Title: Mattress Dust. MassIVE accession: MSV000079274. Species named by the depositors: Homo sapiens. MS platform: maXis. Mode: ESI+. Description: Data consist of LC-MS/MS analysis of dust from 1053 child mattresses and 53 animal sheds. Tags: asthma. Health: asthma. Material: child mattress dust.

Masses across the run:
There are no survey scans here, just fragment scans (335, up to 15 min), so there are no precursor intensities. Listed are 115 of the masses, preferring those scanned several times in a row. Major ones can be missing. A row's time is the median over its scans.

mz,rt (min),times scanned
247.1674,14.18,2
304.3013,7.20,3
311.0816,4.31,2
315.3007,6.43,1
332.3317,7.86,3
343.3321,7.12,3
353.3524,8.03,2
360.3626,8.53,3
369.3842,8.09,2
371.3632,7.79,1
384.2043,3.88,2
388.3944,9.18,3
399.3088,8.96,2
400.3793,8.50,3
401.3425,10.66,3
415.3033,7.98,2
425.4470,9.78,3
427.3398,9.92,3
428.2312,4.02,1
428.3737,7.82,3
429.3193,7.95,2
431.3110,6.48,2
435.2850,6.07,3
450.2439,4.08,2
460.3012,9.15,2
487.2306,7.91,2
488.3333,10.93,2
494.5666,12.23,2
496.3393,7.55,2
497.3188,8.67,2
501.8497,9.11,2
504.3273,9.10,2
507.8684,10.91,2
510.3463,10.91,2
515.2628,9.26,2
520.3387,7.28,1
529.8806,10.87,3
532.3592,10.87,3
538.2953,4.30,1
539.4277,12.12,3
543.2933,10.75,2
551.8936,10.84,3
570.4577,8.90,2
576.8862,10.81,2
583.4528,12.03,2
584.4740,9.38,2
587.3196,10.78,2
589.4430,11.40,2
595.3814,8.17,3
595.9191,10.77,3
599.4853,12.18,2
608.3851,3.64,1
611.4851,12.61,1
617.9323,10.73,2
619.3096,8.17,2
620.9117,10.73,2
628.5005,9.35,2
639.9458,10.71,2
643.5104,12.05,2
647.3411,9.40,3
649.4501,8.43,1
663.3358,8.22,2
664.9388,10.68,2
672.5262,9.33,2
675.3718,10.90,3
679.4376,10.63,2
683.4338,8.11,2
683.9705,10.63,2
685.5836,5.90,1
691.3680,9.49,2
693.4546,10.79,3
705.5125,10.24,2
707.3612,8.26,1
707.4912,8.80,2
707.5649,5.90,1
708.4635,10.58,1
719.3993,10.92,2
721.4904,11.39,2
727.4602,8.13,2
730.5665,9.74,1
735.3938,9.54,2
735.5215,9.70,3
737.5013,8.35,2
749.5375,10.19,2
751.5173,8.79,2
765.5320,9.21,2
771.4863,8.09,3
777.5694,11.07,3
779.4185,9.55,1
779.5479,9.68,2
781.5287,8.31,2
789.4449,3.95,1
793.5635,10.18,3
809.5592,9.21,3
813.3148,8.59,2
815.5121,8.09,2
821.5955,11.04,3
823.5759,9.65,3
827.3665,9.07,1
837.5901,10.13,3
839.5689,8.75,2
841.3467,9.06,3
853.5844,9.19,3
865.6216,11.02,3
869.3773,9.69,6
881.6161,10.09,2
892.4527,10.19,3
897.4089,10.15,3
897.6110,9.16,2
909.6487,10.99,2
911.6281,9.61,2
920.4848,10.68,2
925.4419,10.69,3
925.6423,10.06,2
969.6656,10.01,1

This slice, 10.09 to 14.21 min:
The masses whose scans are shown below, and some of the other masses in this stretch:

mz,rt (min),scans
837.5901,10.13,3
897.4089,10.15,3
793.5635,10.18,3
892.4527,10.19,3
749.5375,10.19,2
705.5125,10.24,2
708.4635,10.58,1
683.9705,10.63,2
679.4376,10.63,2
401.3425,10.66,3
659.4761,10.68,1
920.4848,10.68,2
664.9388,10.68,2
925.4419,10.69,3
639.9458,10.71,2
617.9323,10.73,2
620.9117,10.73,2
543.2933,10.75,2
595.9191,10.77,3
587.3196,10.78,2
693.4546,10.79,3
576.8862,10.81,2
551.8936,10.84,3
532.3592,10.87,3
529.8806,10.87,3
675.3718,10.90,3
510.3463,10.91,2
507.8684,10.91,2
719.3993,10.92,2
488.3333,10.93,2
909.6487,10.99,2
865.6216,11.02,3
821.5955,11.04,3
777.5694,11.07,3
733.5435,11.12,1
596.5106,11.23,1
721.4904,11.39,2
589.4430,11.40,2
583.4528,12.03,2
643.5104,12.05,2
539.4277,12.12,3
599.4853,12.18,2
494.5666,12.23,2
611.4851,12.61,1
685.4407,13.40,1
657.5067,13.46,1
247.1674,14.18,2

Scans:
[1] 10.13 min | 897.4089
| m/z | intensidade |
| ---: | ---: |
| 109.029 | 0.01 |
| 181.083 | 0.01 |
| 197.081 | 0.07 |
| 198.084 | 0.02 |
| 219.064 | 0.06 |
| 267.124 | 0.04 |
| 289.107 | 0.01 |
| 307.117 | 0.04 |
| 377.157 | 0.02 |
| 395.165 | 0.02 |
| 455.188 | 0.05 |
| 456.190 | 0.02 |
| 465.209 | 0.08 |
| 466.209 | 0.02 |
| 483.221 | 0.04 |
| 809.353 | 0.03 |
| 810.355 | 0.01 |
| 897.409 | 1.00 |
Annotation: Ion C42H66NaO19+, likely [M+Na]+ of C42H66O19; structure open. Class: Organooxygen compounds.
Peak assignments: 109.029 = C6H5O2+ | 181.083 = C8H14NaO3+ | 197.081 = C10H13O4+ | 267.124 = C14H19O5+ | 897.409 = precursor
Chance of each structure for C42H66O19 [M+Na]+: CC(=O)OC1C(OC(=O)C(C)C)C(COC(=O)C(C)C)OC1(COC(=O)C(C)C)OC1OC(COC(=O)C(C)C)C(OC(=O)C(C)C)C(OC(=O)C(C)C)C1OC(=O)C(C)C: 0.10 | CC(=O)OCC1OC(OC2OC(COC(=O)C(C)C)C(OC(=O)C(C)C)C(OC(=O)C(C)C)C2OC(=O)C(C)C)C(OC(=O)C(C)C)C(OC(=O)C(C)C)C1OC(=O)C(C)C: 0.09 | CC(=O)OC1C(COC(=O)C(C)C)OC(OC2OC(COC(=O)C(C)C)C(OC(=O)C(C)C)C(OC(=O)C(C)C)C2OC(=O)C(C)C)C(OC(=O)C(C)C)C1OC(=O)C(C)C: 0.08 | none of these: 0.73

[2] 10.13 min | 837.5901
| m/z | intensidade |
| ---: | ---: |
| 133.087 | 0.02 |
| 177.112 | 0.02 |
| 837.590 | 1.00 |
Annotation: Ion C42H86NaO14+, likely [M+Na]+ of C42H86O14; structure open. Another ion of the same compound would help confirm this.

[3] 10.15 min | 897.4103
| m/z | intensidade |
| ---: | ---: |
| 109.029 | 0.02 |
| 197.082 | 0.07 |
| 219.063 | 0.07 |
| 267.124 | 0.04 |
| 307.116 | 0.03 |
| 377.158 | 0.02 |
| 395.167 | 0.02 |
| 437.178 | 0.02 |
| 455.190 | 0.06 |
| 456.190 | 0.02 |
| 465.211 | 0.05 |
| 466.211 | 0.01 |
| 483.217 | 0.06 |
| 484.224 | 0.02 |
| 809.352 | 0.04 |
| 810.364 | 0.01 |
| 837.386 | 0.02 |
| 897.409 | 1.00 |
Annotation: Ion C42H66NaO19+, likely [M+Na]+ of C42H66O19; structure open. Class: Organooxygen compounds.
Peak assignments: 109.029 = C6H5O2+ | 197.082 = C10H13O4+ | 267.124 = C14H19O5+ | 837.386 = C40H62NaO17+ (C2H4O2 lost) | 897.409 = precursor
Chance of each structure for C42H66O19 [M+Na]+: CC(=O)OC1C(OC(=O)C(C)C)C(COC(=O)C(C)C)OC1(COC(=O)C(C)C)OC1OC(COC(=O)C(C)C)C(OC(=O)C(C)C)C(OC(=O)C(C)C)C1OC(=O)C(C)C: 0.10 | CC(=O)OCC1OC(OC2OC(COC(=O)C(C)C)C(OC(=O)C(C)C)C(OC(=O)C(C)C)C2OC(=O)C(C)C)C(OC(=O)C(C)C)C(OC(=O)C(C)C)C1OC(=O)C(C)C: 0.09 | CC(=O)OC1C(COC(=O)C(C)C)OC(OC2OC(COC(=O)C(C)C)C(OC(=O)C(C)C)C(OC(=O)C(C)C)C2OC(=O)C(C)C)C(OC(=O)C(C)C)C1OC(=O)C(C)C: 0.08 | none of these: 0.73

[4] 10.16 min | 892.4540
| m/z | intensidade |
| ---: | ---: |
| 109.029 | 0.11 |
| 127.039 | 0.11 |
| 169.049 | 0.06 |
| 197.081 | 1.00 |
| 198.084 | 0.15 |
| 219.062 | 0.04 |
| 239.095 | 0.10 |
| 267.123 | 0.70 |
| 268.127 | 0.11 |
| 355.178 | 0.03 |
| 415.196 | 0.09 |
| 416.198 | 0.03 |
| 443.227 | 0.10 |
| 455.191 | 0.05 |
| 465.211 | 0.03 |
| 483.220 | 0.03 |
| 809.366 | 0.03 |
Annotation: Comes out with scan 1, and together they fit one molecule, C42H66O19, as [M+Na]+ there and [M+NH4]+ here. That would make the ion C42H70NO19+.
Peak assignments: 109.029 = C6H5O2+ | 127.039 = C6H7O3+ | 169.049 = C8H9O4+ | 197.081 = C10H13O4+ | 267.123 = C14H19O5+ | 415.196 = C20H31O9+ | 443.227 = C22H35O9+ | 455.191 = C22H31O10+
Chance of each structure for C42H66O19 [M+NH4]+: CC(=O)OC1C(OC(=O)C(C)C)C(COC(=O)C(C)C)OC1(COC(=O)C(C)C)OC1OC(COC(=O)C(C)C)C(OC(=O)C(C)C)C(OC(=O)C(C)C)C1OC(=O)C(C)C: 0.18 | CC(=O)OCC1OC(OC2OC(COC(=O)C(C)C)C(OC(=O)C(C)C)C(OC(=O)C(C)C)C2OC(=O)C(C)C)C(OC(=O)C(C)C)C(OC(=O)C(C)C)C1OC(=O)C(C)C: 0.07 | CC(=O)OC1C(COC(=O)C(C)C)OC(OC2OC(COC(=O)C(C)C)C(OC(=O)C(C)C)C(OC(=O)C(C)C)C2OC(=O)C(C)C)C(OC(=O)C(C)C)C1OC(=O)C(C)C: 0.03 | none of these: 0.72

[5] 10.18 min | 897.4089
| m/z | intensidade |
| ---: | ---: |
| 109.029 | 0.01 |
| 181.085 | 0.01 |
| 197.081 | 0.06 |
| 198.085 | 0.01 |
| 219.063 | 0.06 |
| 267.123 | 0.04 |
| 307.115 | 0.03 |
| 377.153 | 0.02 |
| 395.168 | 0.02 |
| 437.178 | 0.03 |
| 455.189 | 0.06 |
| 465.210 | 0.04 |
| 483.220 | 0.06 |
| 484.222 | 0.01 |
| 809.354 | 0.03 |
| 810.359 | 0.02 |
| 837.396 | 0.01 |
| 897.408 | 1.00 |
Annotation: Ion C42H66NaO19+, likely [M+Na]+ of C42H66O19; structure open. Class: Organooxygen compounds.
Peak assignments: 109.029 = C6H5O2+ | 897.408 = precursor
Chance of each structure for C42H66O19 [M+Na]+: CC(=O)OC1C(OC(=O)C(C)C)C(COC(=O)C(C)C)OC1(COC(=O)C(C)C)OC1OC(COC(=O)C(C)C)C(OC(=O)C(C)C)C(OC(=O)C(C)C)C1OC(=O)C(C)C: 0.10 | CC(=O)OCC1OC(OC2OC(COC(=O)C(C)C)C(OC(=O)C(C)C)C(OC(=O)C(C)C)C2OC(=O)C(C)C)C(OC(=O)C(C)C)C(OC(=O)C(C)C)C1OC(=O)C(C)C: 0.09 | CC(=O)OC1C(COC(=O)C(C)C)OC(OC2OC(COC(=O)C(C)C)C(OC(=O)C(C)C)C(OC(=O)C(C)C)C2OC(=O)C(C)C)C(OC(=O)C(C)C)C1OC(=O)C(C)C: 0.08 | none of these: 0.73

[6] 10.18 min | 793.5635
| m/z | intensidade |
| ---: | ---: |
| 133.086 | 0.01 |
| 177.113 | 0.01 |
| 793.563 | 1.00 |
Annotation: Ion C40H82NaO13+, likely [M+Na]+ of C40H82O13; structure open. Another ion of the same compound would help confirm this.

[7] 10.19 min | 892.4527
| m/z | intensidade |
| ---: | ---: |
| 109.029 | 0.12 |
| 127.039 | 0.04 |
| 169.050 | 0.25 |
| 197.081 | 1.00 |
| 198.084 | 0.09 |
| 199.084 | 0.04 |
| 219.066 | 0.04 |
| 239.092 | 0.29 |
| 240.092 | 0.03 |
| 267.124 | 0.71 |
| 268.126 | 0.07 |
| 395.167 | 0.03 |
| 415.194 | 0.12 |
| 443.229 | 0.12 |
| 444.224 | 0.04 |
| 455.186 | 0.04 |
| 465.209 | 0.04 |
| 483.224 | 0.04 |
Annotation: Appears at about the same time as scan 1, and the two masses fit one molecule, C42H66O19, as [M+Na]+ there and [M+NH4]+ here. That would make the ion C42H70NO19+.
Peak assignments: 109.029 = C6H5O2+ | 169.050 = C8H9O4+ | 197.081 = C10H13O4+ | 219.066 = C12H11O4+ | 239.092 = C12H15O5+ | 267.124 = C14H19O5+ | 443.229 = C22H35O9+ | 444.224 = C21H34NO9+ | 483.224 = C24H35O10+
Chance of each structure for C42H66O19 [M+NH4]+: CC(=O)OC1C(OC(=O)C(C)C)C(COC(=O)C(C)C)OC1(COC(=O)C(C)C)OC1OC(COC(=O)C(C)C)C(OC(=O)C(C)C)C(OC(=O)C(C)C)C1OC(=O)C(C)C: 0.18 | CC(=O)OCC1OC(OC2OC(COC(=O)C(C)C)C(OC(=O)C(C)C)C(OC(=O)C(C)C)C2OC(=O)C(C)C)C(OC(=O)C(C)C)C(OC(=O)C(C)C)C1OC(=O)C(C)C: 0.07 | CC(=O)OC1C(COC(=O)C(C)C)OC(OC2OC(COC(=O)C(C)C)C(OC(=O)C(C)C)C(OC(=O)C(C)C)C2OC(=O)C(C)C)C(OC(=O)C(C)C)C1OC(=O)C(C)C: 0.03 | none of these: 0.72

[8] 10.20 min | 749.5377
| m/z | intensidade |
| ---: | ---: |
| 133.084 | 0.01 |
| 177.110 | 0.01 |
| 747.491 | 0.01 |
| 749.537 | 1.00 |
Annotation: Composition C38H78NaO12+; not identified further. Another ion of the same compound would help confirm this.

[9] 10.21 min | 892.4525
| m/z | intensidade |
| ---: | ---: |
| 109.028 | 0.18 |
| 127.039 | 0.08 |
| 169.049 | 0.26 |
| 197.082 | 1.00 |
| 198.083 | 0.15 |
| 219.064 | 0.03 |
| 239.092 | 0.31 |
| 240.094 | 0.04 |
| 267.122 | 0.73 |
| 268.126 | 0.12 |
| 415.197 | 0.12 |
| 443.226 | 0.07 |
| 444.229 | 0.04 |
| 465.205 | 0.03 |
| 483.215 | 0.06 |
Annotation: Appears at about the same time as scan 1, and together they fit one molecule, C42H66O19, as [M+Na]+ there and [M+NH4]+ here. So this ion is probably C42H70NO19+.
Peak assignments: 109.028 = C6H5O2+ | 127.039 = C6H7O3+ | 169.049 = C8H9O4+ | 197.082 = C10H13O4+ | 239.092 = C12H15O5+ | 267.122 = C14H19O5+ | 415.197 = C20H31O9+
Chance of each structure for C42H66O19 [M+NH4]+: CC(=O)OC1C(OC(=O)C(C)C)C(COC(=O)C(C)C)OC1(COC(=O)C(C)C)OC1OC(COC(=O)C(C)C)C(OC(=O)C(C)C)C(OC(=O)C(C)C)C1OC(=O)C(C)C: 0.18 | CC(=O)OCC1OC(OC2OC(COC(=O)C(C)C)C(OC(=O)C(C)C)C(OC(=O)C(C)C)C2OC(=O)C(C)C)C(OC(=O)C(C)C)C(OC(=O)C(C)C)C1OC(=O)C(C)C: 0.07 | CC(=O)OC1C(COC(=O)C(C)C)OC(OC2OC(COC(=O)C(C)C)C(OC(=O)C(C)C)C(OC(=O)C(C)C)C2OC(=O)C(C)C)C(OC(=O)C(C)C)C1OC(=O)C(C)C: 0.03 | none of these: 0.72

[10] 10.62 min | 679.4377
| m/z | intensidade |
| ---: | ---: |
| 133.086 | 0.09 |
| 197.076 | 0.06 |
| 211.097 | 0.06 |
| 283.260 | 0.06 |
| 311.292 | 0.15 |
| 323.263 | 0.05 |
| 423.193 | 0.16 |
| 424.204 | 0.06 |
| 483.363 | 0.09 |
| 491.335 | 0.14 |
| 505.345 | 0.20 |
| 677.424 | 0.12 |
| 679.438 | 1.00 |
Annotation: Tentative composition C36H64NaO10+.
Peak assignments: 197.076 = C8H14NaO4+ | 211.097 = C11H15O4+ | 283.260 = C18H35O2+ | 311.292 = C20H39O2+ | 505.345 = C28H50NaO6+ (C8H14O4 lost) | 679.438 = precursor

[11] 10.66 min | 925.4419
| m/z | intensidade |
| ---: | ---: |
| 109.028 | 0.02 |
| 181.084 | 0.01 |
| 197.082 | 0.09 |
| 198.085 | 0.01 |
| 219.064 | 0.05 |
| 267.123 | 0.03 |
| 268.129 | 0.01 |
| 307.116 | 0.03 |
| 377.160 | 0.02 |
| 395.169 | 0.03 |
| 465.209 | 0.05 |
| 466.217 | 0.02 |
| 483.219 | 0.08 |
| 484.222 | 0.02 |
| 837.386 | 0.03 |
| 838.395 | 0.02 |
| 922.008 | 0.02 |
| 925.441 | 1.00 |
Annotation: Ion C44H70NaO19+, likely [M+Na]+ of C44H70O19; structure open. Class: Organooxygen compounds.
Peak assignments: 109.028 = C6H5O2+ | 197.082 = C10H13O4+ | 925.441 = precursor
Chance of each structure for C44H70O19 [M+Na]+: CC(C)C(=O)OCC1OC(OC2(COC(=O)C(C)C)OC(COC(=O)C(C)C)C(OC(=O)C(C)C)C2OC(=O)C(C)C)C(OC(=O)C(C)C)C(OC(=O)C(C)C)C1OC(=O)C(C)C: 0.24 | CCCC(=O)OCC1OC(OC2C(COC(=O)CCC)OC(COC(=O)CCC)(OC(=O)CCC)C2OC(=O)CCC)C(OC(=O)CCC)C(OC(=O)CCC)C1OC(=O)CCC: 0.11 | CC(C)C(=O)OCC1OC(OC2C(COC(=O)C(C)C)OC(OC(=O)C(C)C)C(OC(=O)C(C)C)C2OC(=O)C(C)C)C(OC(=O)C(C)C)C(OC(=O)C(C)C)C1OC(=O)C(C)C: 0.08 | CC(C)C(=O)OCC1OC(OC2OC(COC(=O)C(C)C)C(OC(=O)C(C)C)C(OC(=O)C(C)C)C2OC(=O)C(C)C)C(OC(=O)C(C)C)C(OC(=O)C(C)C)C1OC(=O)C(C)C: 0.07 | CCCC(=O)OCC1OC(OC2(COC(=O)CCC)OC(COC(=O)CCC)C(OC(=O)CCC)C2OC(=O)CCC)C(OC(=O)CCC)C(OC(=O)CCC)C1OC(=O)CCC: 0.07 | none of these: 0.43

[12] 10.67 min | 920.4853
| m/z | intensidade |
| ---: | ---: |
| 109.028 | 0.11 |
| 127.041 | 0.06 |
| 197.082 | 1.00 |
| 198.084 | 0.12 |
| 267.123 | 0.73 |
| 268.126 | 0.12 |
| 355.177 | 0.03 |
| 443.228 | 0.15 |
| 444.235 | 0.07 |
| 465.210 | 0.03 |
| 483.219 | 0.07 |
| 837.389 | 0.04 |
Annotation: Elutes with scan 11, and the two masses fit one molecule, C44H70O19, as [M+Na]+ there and [M+NH4]+ here. That would make the ion C44H74NO19+.
Peak assignments: 109.028 = C6H5O2+ | 127.041 = C6H7O3+ | 197.082 = C10H13O4+ | 267.123 = C14H19O5+ | 443.228 = C22H35O9+
Chance of each structure for C44H70O19 [M+NH4]+: CC(C)C(=O)OCC1OC(OC2(COC(=O)C(C)C)OC(COC(=O)C(C)C)C(OC(=O)C(C)C)C2OC(=O)C(C)C)C(OC(=O)C(C)C)C(OC(=O)C(C)C)C1OC(=O)C(C)C: 0.15 | CC(C)C(=O)OCC1OC(OC2C(COC(=O)C(C)C)OC(OC(=O)C(C)C)C(OC(=O)C(C)C)C2OC(=O)C(C)C)C(OC(=O)C(C)C)C(OC(=O)C(C)C)C1OC(=O)C(C)C: 0.08 | CCCC(=O)OCC1OC(OC2C(COC(=O)CCC)OC(COC(=O)CCC)(OC(=O)CCC)C2OC(=O)CCC)C(OC(=O)CCC)C(OC(=O)CCC)C1OC(=O)CCC: 0.08 | CC(C)C(=O)OCC1OC(OC2OC(COC(=O)C(C)C)C(OC(=O)C(C)C)C(OC(=O)C(C)C)C2OC(=O)C(C)C)C(OC(=O)C(C)C)C(OC(=O)C(C)C)C1OC(=O)C(C)C: 0.07 | CCCC(=O)OCC1OC(OC2(COC(=O)CCC)OC(COC(=O)CCC)C(OC(=O)CCC)C2OC(=O)CCC)C(OC(=O)CCC)C(OC(=O)CCC)C1OC(=O)CCC: 0.06 | none of these: 0.56

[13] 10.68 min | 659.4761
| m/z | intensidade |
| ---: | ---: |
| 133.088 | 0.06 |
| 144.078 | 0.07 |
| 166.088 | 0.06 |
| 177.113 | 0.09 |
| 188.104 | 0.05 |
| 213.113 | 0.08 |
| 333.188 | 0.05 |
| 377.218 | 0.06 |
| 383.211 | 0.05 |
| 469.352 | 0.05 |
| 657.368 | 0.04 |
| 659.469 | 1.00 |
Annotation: [M+Na]+ of C34H68O10; a weak lead is CCCCCCCCCCCCCCCCCC(=O)OCCOCCOCCOCCOCCOCCOCCOCCO or something close to it. This scan alone may not settle the call.
Peak assignments: 213.113 = C11H17O4+ | 469.352 = C25H50NaO6+ (C9H18O4 lost) | 659.469 = precursor

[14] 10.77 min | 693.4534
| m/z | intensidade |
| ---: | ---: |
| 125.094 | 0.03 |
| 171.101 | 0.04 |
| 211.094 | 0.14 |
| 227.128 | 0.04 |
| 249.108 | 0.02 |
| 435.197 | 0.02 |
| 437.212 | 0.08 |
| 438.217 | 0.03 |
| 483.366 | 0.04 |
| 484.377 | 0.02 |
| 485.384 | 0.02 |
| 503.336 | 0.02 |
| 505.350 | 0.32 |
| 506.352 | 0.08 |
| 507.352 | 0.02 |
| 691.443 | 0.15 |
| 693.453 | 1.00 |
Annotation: Tentative composition C37H66NaO10+.
Peak assignments: 211.094 = C9H16NaO4+ | 249.108 = C12H18NaO4+ | 435.197 = C21H32NaO8+ | 437.212 = C21H34NaO8+ | 503.336 = C28H48NaO6+ (C9H18O4 lost) | 693.453 = precursor

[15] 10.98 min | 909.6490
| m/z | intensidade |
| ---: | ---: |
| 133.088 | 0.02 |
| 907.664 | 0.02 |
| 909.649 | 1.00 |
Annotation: Ion C46H94NaO15+, likely [M+Na]+ of C46H94O15; structure open. Another ion of the same compound would help confirm this.

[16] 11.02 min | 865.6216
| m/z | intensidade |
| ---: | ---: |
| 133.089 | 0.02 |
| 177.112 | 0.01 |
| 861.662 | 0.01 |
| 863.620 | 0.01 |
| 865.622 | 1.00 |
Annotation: Tentative composition C44H90NaO14+. Another ion of the same compound would help confirm this.

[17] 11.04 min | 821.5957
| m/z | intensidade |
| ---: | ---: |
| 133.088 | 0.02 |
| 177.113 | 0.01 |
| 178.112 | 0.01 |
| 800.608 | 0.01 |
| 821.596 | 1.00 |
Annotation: Tentative composition C42H86NaO13+. This scan alone may not settle the call.

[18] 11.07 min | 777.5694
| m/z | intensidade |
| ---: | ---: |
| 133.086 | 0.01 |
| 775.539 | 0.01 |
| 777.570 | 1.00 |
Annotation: [M+Na]+ of C40H82O12; a weak lead is CCCCCCCCCCCCCCCCCCOCCOCCOCCOCCOCCOCCOCCOCCOCCOCCOCCO or something close to it. Another ion of the same compound would help confirm this.

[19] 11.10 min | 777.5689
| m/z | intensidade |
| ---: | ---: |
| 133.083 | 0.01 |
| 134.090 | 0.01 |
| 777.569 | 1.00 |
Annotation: Composition C40H82NaO12+; not identified further. Another ion of the same compound would help confirm this.

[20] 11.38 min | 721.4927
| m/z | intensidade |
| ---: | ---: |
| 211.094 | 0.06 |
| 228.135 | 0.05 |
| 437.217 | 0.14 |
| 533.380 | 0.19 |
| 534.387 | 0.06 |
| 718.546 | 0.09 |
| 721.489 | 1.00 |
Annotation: Tentative composition C39H70NaO10+.
Peak assignments: 437.217 = C21H34NaO8+ | 721.489 = precursor

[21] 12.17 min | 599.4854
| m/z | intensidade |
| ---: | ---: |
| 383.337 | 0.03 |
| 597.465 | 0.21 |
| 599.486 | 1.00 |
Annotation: Tentative composition C35H67O7+. This scan alone may not settle the call.

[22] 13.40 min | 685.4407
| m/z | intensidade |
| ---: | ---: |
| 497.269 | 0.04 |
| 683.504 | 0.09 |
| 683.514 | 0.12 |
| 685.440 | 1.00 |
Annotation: Composition C42H63NaO4P+; not identified further. Another ion of the same compound would help confirm this.

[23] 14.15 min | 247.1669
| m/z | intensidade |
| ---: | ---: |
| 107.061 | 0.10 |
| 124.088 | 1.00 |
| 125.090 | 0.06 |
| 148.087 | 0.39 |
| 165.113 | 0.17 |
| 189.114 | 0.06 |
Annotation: Tentative composition C12H19N6+.
Peak assignments: 107.061 = C6H7N2+ (C6H12N4 lost) | 124.088 = C6H10N3+ (C6H9N3 lost) | 148.087 = C8H10N3+ (C4H9N3 lost) | 165.113 = C8H13N4+ (C4H6N2 lost) | 189.114 = C10H13N4+ (C2H6N2 lost)

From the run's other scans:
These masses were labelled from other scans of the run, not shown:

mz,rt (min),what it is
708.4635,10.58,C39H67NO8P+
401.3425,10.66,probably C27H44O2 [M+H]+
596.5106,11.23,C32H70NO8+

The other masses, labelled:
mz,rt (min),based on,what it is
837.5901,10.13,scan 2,"probably C42H86O14 [M+Na]+, in a PEG-type series, so probably a contaminant"
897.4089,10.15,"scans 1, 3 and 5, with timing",probably [M+Na]+ of the molecule that gives 892.4527 (C42H66O19)
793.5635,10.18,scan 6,"probably C40H82O13 [M+Na]+, in a PEG-type series, so probably a contaminant"
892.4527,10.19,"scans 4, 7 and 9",probably C42H66O19 [M+NH4]+
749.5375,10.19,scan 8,"probably C38H78NaO12+, in a PEG-type series, so probably a contaminant"
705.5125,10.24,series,"probably an ethoxylated polymer, in a series with steps of C2H4O"
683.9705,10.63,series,"probably an ethoxylated polymer, in a series with steps of C2H4O"
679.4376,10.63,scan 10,tentatively C36H64NaO10+
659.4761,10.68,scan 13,"tentatively CCCCCCCCCCCCCCCCCC(=O)OCCOCCOCCOCCOCCOCCOCCOCCO or an isomer, C34H68O10 [M+Na]+, usually a lab contaminant"
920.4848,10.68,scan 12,probably C44H70O19 [M+NH4]+
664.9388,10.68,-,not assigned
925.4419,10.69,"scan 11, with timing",probably [M+Na]+ of the molecule that gives 920.4848 (C44H70O19)
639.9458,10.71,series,"probably an ethoxylated polymer, in a series with steps of C2H4O"
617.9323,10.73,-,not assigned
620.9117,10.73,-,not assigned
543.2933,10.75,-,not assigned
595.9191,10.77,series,"probably an ethoxylated polymer, in a series with steps of C2H4O"
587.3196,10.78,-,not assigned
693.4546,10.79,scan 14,tentatively C37H66NaO10+
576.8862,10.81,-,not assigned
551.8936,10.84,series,"probably an ethoxylated polymer, in a series with steps of C2H4O"
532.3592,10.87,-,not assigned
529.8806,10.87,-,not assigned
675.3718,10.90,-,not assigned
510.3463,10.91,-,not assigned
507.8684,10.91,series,"probably an ethoxylated polymer, in a series with steps of C2H4O"
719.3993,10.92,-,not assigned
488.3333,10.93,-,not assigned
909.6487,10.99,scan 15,probably C46H94O15 [M+Na]+
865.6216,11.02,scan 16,tentatively C44H90NaO14+
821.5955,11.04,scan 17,tentatively C42H86NaO13+
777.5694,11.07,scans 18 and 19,"tentatively CCCCCCCCCCCCCCCCCCOCCOCCOCCOCCOCCOCCOCCOCCOCCOCCOCCO or an isomer, C40H82O12 [M+Na]+, usually a lab contaminant"
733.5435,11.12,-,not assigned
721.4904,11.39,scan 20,tentatively C39H70NaO10+
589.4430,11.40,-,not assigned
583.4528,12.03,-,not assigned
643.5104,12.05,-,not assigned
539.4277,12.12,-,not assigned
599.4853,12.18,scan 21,tentatively C35H67O7+
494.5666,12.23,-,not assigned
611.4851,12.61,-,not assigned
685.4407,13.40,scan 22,probably C42H63NaO4P+
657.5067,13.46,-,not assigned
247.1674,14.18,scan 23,tentatively C12H19N6+

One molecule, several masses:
- At 10.19 min, 2 masses probably come from one molecule, C42H66O19: 892.4527 [M+NH4]+ and 897.4089 [M+Na]+.
- At 10.68 min, 2 masses probably come from one molecule, C44H70O19: 920.4848 [M+NH4]+ and 925.4419 [M+Na]+.